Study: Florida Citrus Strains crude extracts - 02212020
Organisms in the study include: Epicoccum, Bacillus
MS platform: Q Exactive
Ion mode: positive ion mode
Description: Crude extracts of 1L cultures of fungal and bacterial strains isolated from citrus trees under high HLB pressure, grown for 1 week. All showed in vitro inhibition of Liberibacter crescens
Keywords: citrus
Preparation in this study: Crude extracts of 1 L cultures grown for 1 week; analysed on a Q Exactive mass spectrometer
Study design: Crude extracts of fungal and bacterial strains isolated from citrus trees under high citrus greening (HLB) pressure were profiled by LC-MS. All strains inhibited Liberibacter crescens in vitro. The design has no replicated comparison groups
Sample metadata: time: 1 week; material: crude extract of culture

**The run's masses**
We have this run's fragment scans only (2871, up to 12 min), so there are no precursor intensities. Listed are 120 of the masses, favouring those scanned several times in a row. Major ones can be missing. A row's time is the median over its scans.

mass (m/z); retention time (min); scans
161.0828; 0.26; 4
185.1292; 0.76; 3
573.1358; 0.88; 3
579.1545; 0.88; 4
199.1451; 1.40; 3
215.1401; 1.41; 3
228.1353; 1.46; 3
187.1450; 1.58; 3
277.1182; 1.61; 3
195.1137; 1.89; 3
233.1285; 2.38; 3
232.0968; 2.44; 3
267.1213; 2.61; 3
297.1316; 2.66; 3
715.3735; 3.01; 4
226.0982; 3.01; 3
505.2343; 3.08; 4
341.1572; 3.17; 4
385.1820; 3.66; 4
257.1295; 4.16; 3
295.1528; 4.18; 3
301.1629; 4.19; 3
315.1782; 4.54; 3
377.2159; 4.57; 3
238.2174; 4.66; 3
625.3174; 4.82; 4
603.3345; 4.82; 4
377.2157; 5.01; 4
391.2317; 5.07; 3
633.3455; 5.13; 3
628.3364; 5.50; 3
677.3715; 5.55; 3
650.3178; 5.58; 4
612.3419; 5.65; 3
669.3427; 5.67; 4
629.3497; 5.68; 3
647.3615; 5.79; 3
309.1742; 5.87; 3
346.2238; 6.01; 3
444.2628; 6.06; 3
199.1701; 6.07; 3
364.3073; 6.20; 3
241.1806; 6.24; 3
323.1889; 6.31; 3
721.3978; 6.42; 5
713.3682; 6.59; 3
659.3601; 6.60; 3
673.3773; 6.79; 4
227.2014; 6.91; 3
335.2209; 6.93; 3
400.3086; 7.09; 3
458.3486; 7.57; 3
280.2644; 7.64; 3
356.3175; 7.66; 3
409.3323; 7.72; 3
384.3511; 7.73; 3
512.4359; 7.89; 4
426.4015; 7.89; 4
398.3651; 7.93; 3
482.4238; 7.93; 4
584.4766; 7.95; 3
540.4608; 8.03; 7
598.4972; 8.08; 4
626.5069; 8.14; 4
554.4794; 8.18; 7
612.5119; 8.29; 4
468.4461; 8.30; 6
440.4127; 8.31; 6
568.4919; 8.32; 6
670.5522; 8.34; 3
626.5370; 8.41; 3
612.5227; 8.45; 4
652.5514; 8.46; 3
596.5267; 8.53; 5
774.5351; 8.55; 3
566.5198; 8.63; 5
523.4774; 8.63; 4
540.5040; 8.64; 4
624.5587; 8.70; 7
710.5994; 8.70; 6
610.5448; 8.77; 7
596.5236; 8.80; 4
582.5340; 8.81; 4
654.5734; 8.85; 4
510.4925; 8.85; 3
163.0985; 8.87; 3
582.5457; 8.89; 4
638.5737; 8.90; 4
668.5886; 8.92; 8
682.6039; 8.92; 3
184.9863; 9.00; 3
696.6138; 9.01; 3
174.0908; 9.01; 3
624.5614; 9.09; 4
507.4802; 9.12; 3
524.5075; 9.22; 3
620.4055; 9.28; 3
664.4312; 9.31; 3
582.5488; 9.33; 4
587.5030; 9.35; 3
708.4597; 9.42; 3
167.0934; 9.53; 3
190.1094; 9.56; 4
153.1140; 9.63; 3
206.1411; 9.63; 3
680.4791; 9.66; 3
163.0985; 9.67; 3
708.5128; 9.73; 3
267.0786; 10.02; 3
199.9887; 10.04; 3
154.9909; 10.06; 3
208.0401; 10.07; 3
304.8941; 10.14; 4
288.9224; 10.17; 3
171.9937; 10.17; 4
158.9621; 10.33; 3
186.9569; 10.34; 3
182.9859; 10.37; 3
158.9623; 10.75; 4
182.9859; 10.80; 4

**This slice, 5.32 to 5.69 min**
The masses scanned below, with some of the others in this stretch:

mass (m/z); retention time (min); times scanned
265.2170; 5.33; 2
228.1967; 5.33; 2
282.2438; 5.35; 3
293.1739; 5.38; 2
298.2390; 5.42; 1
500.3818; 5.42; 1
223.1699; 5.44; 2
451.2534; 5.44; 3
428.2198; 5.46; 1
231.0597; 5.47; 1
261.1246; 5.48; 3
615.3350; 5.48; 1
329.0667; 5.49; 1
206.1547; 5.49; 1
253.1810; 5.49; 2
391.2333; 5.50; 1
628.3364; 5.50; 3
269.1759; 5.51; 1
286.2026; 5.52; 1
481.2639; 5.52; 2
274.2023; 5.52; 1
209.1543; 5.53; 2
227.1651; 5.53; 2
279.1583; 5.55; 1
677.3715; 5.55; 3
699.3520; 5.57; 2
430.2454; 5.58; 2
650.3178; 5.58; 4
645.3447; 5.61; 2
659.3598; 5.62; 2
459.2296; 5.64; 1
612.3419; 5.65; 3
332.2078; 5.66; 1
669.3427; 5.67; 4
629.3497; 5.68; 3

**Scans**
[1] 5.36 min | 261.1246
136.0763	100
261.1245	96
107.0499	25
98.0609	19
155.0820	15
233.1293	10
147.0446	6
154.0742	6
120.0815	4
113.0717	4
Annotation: Level 3: C14H16N2O3 | [M+H]+ | cyclo(tyrosyl-prolyl) or isomer | O=C1NC(Cc2ccc(O)cc2)C(=O)N2CCCC12.
Peaks: 98.0609 C5H8NO+ | 107.0499 C7H7O+ | 113.0717 C5H9N2O+ | 136.0763 C8H10NO+ | 147.0446 C9H7O2+ | 155.0820 C7H11N2O2+ | 233.1293 C13H17N2O2+ | 261.1245 C14H17N2O3+ (precursor)

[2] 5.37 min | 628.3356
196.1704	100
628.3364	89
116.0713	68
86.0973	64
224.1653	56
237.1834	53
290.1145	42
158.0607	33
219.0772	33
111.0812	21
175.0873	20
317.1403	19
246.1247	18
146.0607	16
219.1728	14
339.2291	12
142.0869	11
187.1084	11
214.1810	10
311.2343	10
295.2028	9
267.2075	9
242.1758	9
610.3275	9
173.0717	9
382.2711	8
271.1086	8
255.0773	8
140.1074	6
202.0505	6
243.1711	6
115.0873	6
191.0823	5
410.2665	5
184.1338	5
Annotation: Ion C32H46N5O8+, likely [M+H]+ of C32H45N5O8; structure open. A better scan would help confirm this.
Peaks: 86.0973 C5H12N+ | 111.0812 C7H11O+ | 115.0873 C5H11N2O+ | 116.0713 C5H10NO2+ | 140.1074 C8H14NO+ | 142.0869 C7H12NO2+ | 146.0607 C9H8NO+ | 158.0607 C10H8NO+ | 173.0717 C10H9N2O+ | 175.0873 C10H11N2O+ | 184.1338 C10H18NO2+ | 187.1084 C8H15N2O3+ | 191.0823 C10H11N2O2+ | 196.1704 C12H22NO+ | 202.0505 C11H8NO3+ | 214.1810 C12H24NO2+ | 219.0772 C11H11N2O3+ | 224.1653 C13H22NO2+ | 242.1758 C13H24NO3+ | 243.1711 C12H23N2O3+ | 246.1247 C13H16N3O2+ | 255.0773 C14H11N2O3+ | 267.2075 C15H27N2O2+ | 271.1086 C15H15N2O3+ | 290.1145 C14H16N3O4+ | 295.2028 C16H27N2O3+ | 311.2343 C17H31N2O3+ | 339.2291 C18H31N2O4+ | 382.2711 C20H36N3O4+ | 410.2665 C21H36N3O5+ | 610.3275 C32H44N5O7+ | 628.3364 C32H46N5O8+ (precursor)

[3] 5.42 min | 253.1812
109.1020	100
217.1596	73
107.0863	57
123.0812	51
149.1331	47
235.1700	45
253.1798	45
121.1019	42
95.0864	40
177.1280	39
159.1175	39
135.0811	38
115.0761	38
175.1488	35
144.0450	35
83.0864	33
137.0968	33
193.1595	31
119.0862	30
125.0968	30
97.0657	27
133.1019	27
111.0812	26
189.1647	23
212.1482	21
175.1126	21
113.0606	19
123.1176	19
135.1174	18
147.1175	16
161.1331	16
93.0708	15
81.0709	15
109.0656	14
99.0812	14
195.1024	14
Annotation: Level 3: related to the [M+H-H2O]+ ion of 5-hydroxyculmorin, CC1(C)C(O)CCC2(C)C3C(O)CC2(C)C(O)C31, with +O (+15.9949 Da). Ion formula C15H25O3+. Treat the relationship as a lead only.
Peaks: 81.0709 C6H9+ | 83.0864 C6H11+ | 93.0708 C7H9+ | 95.0864 C7H11+ | 97.0657 C6H9O+ | 99.0812 C6H11O+ | 107.0863 C8H11+ | 109.0656 C7H9O+ | 109.1020 C8H13+ | 111.0812 C7H11O+ | 113.0606 C6H9O2+ | 119.0862 C9H11+ | 121.1019 C9H13+ | 123.0812 C8H11O+ | 123.1176 C9H15+ | 125.0968 C8H13O+ | 133.1019 C10H13+ | 135.0811 C9H11O+ | 135.1174 C10H15+ | 137.0968 C9H13O+ | 147.1175 C11H15+ | 149.1331 C11H17+ | 159.1175 C12H15+ | 161.1331 C12H17+ | 175.1126 C12H15O+ | 175.1488 C13H19+ | 177.1280 C12H17O+ | 193.1595 C13H21O+ | 217.1596 C15H21O+ | 235.1700 C15H23O2+ | 253.1798 C15H25O3+ (precursor)

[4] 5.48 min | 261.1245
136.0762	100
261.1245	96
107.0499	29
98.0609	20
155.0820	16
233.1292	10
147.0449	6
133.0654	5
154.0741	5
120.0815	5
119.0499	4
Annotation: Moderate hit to cyclo(tyrosyl-prolyl), C1(=O)NC(Cc2ccc(O)cc2)C(=O)N2CCCC12; C14H16N2O3 as [M+H]+. The formula is firmer than the structure.
Peaks: 98.0609 C5H8NO+ | 107.0499 C7H7O+ | 119.0499 C8H7O+ | 136.0762 C8H10NO+ | 147.0449 C9H7O2+ | 155.0820 C7H11N2O2+ | 233.1292 C13H17N2O2+ | 261.1245 C14H17N2O3+ (precursor)

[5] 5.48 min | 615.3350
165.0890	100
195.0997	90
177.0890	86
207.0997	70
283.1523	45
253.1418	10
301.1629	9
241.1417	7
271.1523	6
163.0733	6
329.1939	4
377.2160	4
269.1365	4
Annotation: Candidate ion formulas, none certain: C29H52NaO12+, score 0.12. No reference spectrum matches.

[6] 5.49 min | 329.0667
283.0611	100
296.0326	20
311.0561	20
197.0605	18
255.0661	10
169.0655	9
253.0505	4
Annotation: Ion C17H13O7+, likely [M+H]+ of C17H12O7; structure open.
Peaks: 169.0655 C12H9O+ | 197.0605 C13H9O2+ | 253.0505 C15H9O4+ | 255.0661 C15H11O4+ | 283.0611 C16H11O5+ | 311.0561 C17H11O6+

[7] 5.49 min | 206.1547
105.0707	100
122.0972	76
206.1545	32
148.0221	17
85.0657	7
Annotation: Ion C13H20NO+, likely [M+H]+ of C13H19NO; structure open. Class: Fatty Acyls.
Peaks: 85.0657 C5H9O+ | 105.0707 C8H9+ | 122.0972 C8H12N+ | 206.1545 C13H20NO+ (precursor)
Ranked candidates for C13H19NO [M+H]+: N-(2-phenylethyl)pentanamide, CCCCC(=O)NCCc1ccccc1 (19%) | 3-methyl-n-(2-phenylethyl)butanamide, CC(C)CC(=O)NCCc1ccccc1 (19%) | 2-Methylbutyric acid 2-phenylethylamide, CCC(C)C(=O)NCCc1ccccc1 (3%) | other (59%)

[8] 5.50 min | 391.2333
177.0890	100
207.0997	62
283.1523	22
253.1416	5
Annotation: [M+H]+ of Hexa(methoxymethyl)melamine (C15H30N6O6); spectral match. COCN(COC)c1nc(N(COC)COC)nc(N(COC)COC)n1.
Peaks: 177.0890 C7H9N6+ | 207.0997 C8H11N6O+ | 253.1416 C9H21N2O6+

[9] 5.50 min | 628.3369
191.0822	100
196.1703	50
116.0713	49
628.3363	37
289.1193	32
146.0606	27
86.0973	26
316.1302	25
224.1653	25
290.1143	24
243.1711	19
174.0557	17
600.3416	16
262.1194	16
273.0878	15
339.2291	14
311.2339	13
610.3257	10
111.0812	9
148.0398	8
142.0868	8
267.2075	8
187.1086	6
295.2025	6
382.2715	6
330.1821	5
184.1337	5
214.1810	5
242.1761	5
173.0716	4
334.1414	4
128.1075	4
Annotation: Ion C32H46N5O8+, likely [M+H]+ of C32H45N5O8; structure open.
Peaks: 86.0973 C5H12N+ | 111.0812 C7H11O+ | 116.0713 C5H10NO2+ | 128.1075 C7H14NO+ | 142.0868 C7H12NO2+ | 146.0606 C9H8NO+ | 148.0398 C8H6NO2+ | 173.0716 C10H9N2O+ | 174.0557 C10H8NO2+ | 184.1337 C10H18NO2+ | 187.1086 C8H15N2O3+ | 191.0822 C10H11N2O2+ | 196.1703 C12H22NO+ | 214.1810 C12H24NO2+ | 224.1653 C13H22NO2+ | 242.1761 C13H24NO3+ | 243.1711 C12H23N2O3+ | 262.1194 C13H16N3O3+ | 267.2075 C15H27N2O2+ | 273.0878 C14H13N2O4+ | 289.1193 C15H17N2O4+ | 290.1143 C14H16N3O4+ | 295.2025 C16H27N2O3+ | 311.2339 C17H31N2O3+ | 316.1302 C16H18N3O4+ | 330.1821 C18H24N3O3+ | 334.1414 C16H20N3O5+ | 339.2291 C18H31N2O4+ | 382.2715 C20H36N3O4+ | 600.3416 C31H46N5O7+ | 610.3257 C32H44N5O7+ | 628.3363 C32H46N5O8+ (precursor)

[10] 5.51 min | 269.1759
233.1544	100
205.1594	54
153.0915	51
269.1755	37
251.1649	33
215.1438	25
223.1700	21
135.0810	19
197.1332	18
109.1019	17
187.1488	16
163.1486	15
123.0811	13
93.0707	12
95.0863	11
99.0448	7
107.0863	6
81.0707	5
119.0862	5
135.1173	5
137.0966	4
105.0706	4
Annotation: The ion is C15H25O4+.
Peaks: 81.0707 C6H9+ | 93.0707 C7H9+ | 95.0863 C7H11+ | 99.0448 C5H7O2+ | 105.0706 C8H9+ | 107.0863 C8H11+ | 109.1019 C8H13+ | 119.0862 C9H11+ | 123.0811 C8H11O+ | 135.0810 C9H11O+ | 135.1173 C10H15+ | 137.0966 C9H13O+ | 153.0915 C9H13O2+ | 163.1486 C12H19+ | 187.1488 C14H19+ | 197.1332 C15H17+ | 205.1594 C14H21O+ | 215.1438 C15H19O+ | 223.1700 C14H23O2+ | 233.1544 C15H21O2+ | 251.1649 C15H23O3+ | 269.1755 C15H25O4+ (precursor)

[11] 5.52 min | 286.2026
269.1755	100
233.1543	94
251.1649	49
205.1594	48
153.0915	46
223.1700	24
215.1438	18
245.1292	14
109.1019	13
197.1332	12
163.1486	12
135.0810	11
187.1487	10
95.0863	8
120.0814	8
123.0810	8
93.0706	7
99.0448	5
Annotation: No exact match. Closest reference: Isolactarorufin, CC1(C)CC2C(C1)C(C)(O)C13CC1(COC3=O)C2O ([M+NH4]+ 284.1856), shifted by +2.0157 (+H2). Formula C15H24O4, [M+NH4]+. The link is tentative.
Peaks: 93.0706 C7H9+ | 95.0863 C7H11+ | 109.1019 C8H13+ | 123.0810 C8H11O+ | 135.0810 C9H11O+ | 163.1486 C12H19+ | 187.1487 C14H19+ | 205.1594 C14H21O+ | 215.1438 C15H19O+ | 223.1700 C14H23O2+ | 233.1543 C15H21O2+ | 251.1649 C15H23O3+ | 269.1755 C15H25O4+

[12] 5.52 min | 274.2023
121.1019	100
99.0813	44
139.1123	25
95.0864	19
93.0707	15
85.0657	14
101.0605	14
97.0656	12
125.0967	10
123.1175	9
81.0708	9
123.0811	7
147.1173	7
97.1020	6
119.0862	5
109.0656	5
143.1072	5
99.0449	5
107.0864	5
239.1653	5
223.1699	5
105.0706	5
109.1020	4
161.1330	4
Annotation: The ion is C14H28NO4+.
Peaks: 81.0708 C6H9+ | 85.0657 C5H9O+ | 93.0707 C7H9+ | 95.0864 C7H11+ | 97.0656 C6H9O+ | 97.1020 C7H13+ | 99.0449 C5H7O2+ | 99.0813 C6H11O+ | 101.0605 C5H9O2+ | 105.0706 C8H9+ | 107.0864 C8H11+ | 109.0656 C7H9O+ | 109.1020 C8H13+ | 119.0862 C9H11+ | 121.1019 C9H13+ | 123.0811 C8H11O+ | 123.1175 C9H15+ | 125.0967 C8H13O+ | 139.1123 C9H15O+ | 143.1072 C8H15O2+ | 147.1173 C11H15+ | 161.1330 C12H17+ | 239.1653 C14H23O3+

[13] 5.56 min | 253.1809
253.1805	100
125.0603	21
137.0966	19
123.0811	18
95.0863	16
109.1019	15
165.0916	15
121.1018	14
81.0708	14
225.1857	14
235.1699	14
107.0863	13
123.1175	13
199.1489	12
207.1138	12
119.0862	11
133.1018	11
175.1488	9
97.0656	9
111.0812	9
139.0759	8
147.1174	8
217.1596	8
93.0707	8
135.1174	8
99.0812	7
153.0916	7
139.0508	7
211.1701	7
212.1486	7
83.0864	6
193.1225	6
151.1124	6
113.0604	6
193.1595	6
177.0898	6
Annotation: Neutral losses: H2O to 235.1699, CO to 225.1857, 2 H2O to 217.1596, 3 H2O to 199.1489. Fragments with one fitting formula: 151.1124 C10H15O+, 147.1174 C11H15+, 137.0966 C9H13O+, 135.1174 C10H15+, 133.1018 C10H13+, 125.0603 C7H9O2+, 123.1175 C9H15+, 123.0811 C8H11O+, 121.1018 C9H13+, 119.0862 C9H11+, 113.0604 C6H9O2+, 111.0812 C7H11O+, 109.1019 C8H13+, 107.0863 C8H11+, 99.0812 C6H11O+, 97.0656 C6H9O+, 95.0863 C7H11+, 93.0707 C7H9+, 83.0864 C6H11+, 81.0708 C6H9+. No confident formula. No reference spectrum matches.

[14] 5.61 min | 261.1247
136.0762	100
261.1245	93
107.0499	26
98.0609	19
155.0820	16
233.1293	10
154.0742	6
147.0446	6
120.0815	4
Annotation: C14H16N2O3, [M+H]+: cyclo(tyrosyl-prolyl) or an isomer (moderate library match). O=C1NC(Cc2ccc(O)cc2)C(=O)N2CCCC12.
Peaks: 98.0609 C5H8NO+ | 107.0499 C7H7O+ | 136.0762 C8H10NO+ | 147.0446 C9H7O2+ | 155.0820 C7H11N2O2+ | 233.1293 C13H17N2O2+ | 261.1245 C14H17N2O3+ (precursor)

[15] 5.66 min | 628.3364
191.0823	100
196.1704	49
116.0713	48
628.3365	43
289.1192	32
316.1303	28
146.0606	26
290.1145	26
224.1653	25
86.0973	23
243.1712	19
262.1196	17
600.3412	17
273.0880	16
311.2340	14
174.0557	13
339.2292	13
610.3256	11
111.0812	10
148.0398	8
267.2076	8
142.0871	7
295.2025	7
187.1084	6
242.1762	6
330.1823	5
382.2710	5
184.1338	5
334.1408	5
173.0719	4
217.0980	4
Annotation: Ion C32H46N5O8+, likely [M+H]+ of C32H45N5O8; structure open.
Peaks: 86.0973 C5H12N+ | 111.0812 C7H11O+ | 116.0713 C5H10NO2+ | 142.0871 C7H12NO2+ | 146.0606 C9H8NO+ | 148.0398 C8H6NO2+ | 173.0719 C10H9N2O+ | 174.0557 C10H8NO2+ | 184.1338 C10H18NO2+ | 187.1084 C8H15N2O3+ | 191.0823 C10H11N2O2+ | 196.1704 C12H22NO+ | 217.0980 C12H13N2O2+ | 224.1653 C13H22NO2+ | 242.1762 C13H24NO3+ | 243.1712 C12H23N2O3+ | 262.1196 C13H16N3O3+ | 267.2076 C15H27N2O2+ | 273.0880 C14H13N2O4+ | 289.1192 C15H17N2O4+ | 290.1145 C14H16N3O4+ | 295.2025 C16H27N2O3+ | 311.2340 C17H31N2O3+ | 316.1303 C16H18N3O4+ | 330.1823 C18H24N3O3+ | 334.1408 C16H20N3O5+ | 339.2292 C18H31N2O4+ | 382.2710 C20H36N3O4+ | 600.3412 C31H46N5O7+ | 610.3256 C32H44N5O7+ | 628.3365 C32H46N5O8+ (precursor)

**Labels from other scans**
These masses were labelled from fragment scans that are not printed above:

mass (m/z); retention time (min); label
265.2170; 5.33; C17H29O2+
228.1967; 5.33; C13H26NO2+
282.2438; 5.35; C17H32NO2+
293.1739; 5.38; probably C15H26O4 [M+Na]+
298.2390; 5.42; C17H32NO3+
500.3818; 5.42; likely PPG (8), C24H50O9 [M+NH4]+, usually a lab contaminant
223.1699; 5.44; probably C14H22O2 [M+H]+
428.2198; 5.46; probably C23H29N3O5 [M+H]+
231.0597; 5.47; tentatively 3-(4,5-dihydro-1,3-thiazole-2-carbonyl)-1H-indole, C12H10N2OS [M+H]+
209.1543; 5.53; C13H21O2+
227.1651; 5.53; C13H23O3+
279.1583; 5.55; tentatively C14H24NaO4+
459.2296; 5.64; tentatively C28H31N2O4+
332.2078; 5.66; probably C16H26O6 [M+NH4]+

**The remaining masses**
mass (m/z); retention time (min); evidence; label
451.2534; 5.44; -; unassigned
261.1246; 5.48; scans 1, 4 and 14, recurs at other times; tentatively cyclo(tyrosyl-prolyl) or an isomer, C14H16N2O3 [M+H]+ (perhaps background, or a peak's tail)
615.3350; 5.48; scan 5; unassigned
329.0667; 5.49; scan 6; probably C17H12O7 [M+H]+
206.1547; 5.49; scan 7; probably C13H19NO [M+H]+
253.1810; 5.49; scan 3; C15H25O3+
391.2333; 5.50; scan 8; putatively Hexa(methoxymethyl)melamine, C15H30N6O6 [M+H]+, usually a lab contaminant
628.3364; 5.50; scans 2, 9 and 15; probably C32H45N5O8 [M+H]+
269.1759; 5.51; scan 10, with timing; probably [M+H]+ of the molecule that gives 286.2026 (C15H24O4)
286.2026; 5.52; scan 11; probably C15H24O4 [M+NH4]+
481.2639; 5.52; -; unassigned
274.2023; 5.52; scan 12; C14H28NO4+
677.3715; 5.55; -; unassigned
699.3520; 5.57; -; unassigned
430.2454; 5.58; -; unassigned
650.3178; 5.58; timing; probably [M+Na]+ of the molecule that gives 628.3364 (C32H45N5O8)
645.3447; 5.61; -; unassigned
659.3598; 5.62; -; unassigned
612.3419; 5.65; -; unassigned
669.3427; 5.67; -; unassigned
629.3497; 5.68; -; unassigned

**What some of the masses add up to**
- At 5.50 min, 2 masses probably come from one molecule, C32H45N5O8: 628.3364 [M+H]+ and 650.3178 [M+Na]+.
- At 5.52 min, 2 masses probably come from one molecule, C15H24O4: 286.2026 [M+NH4]+ and 269.1759 [M+H]+.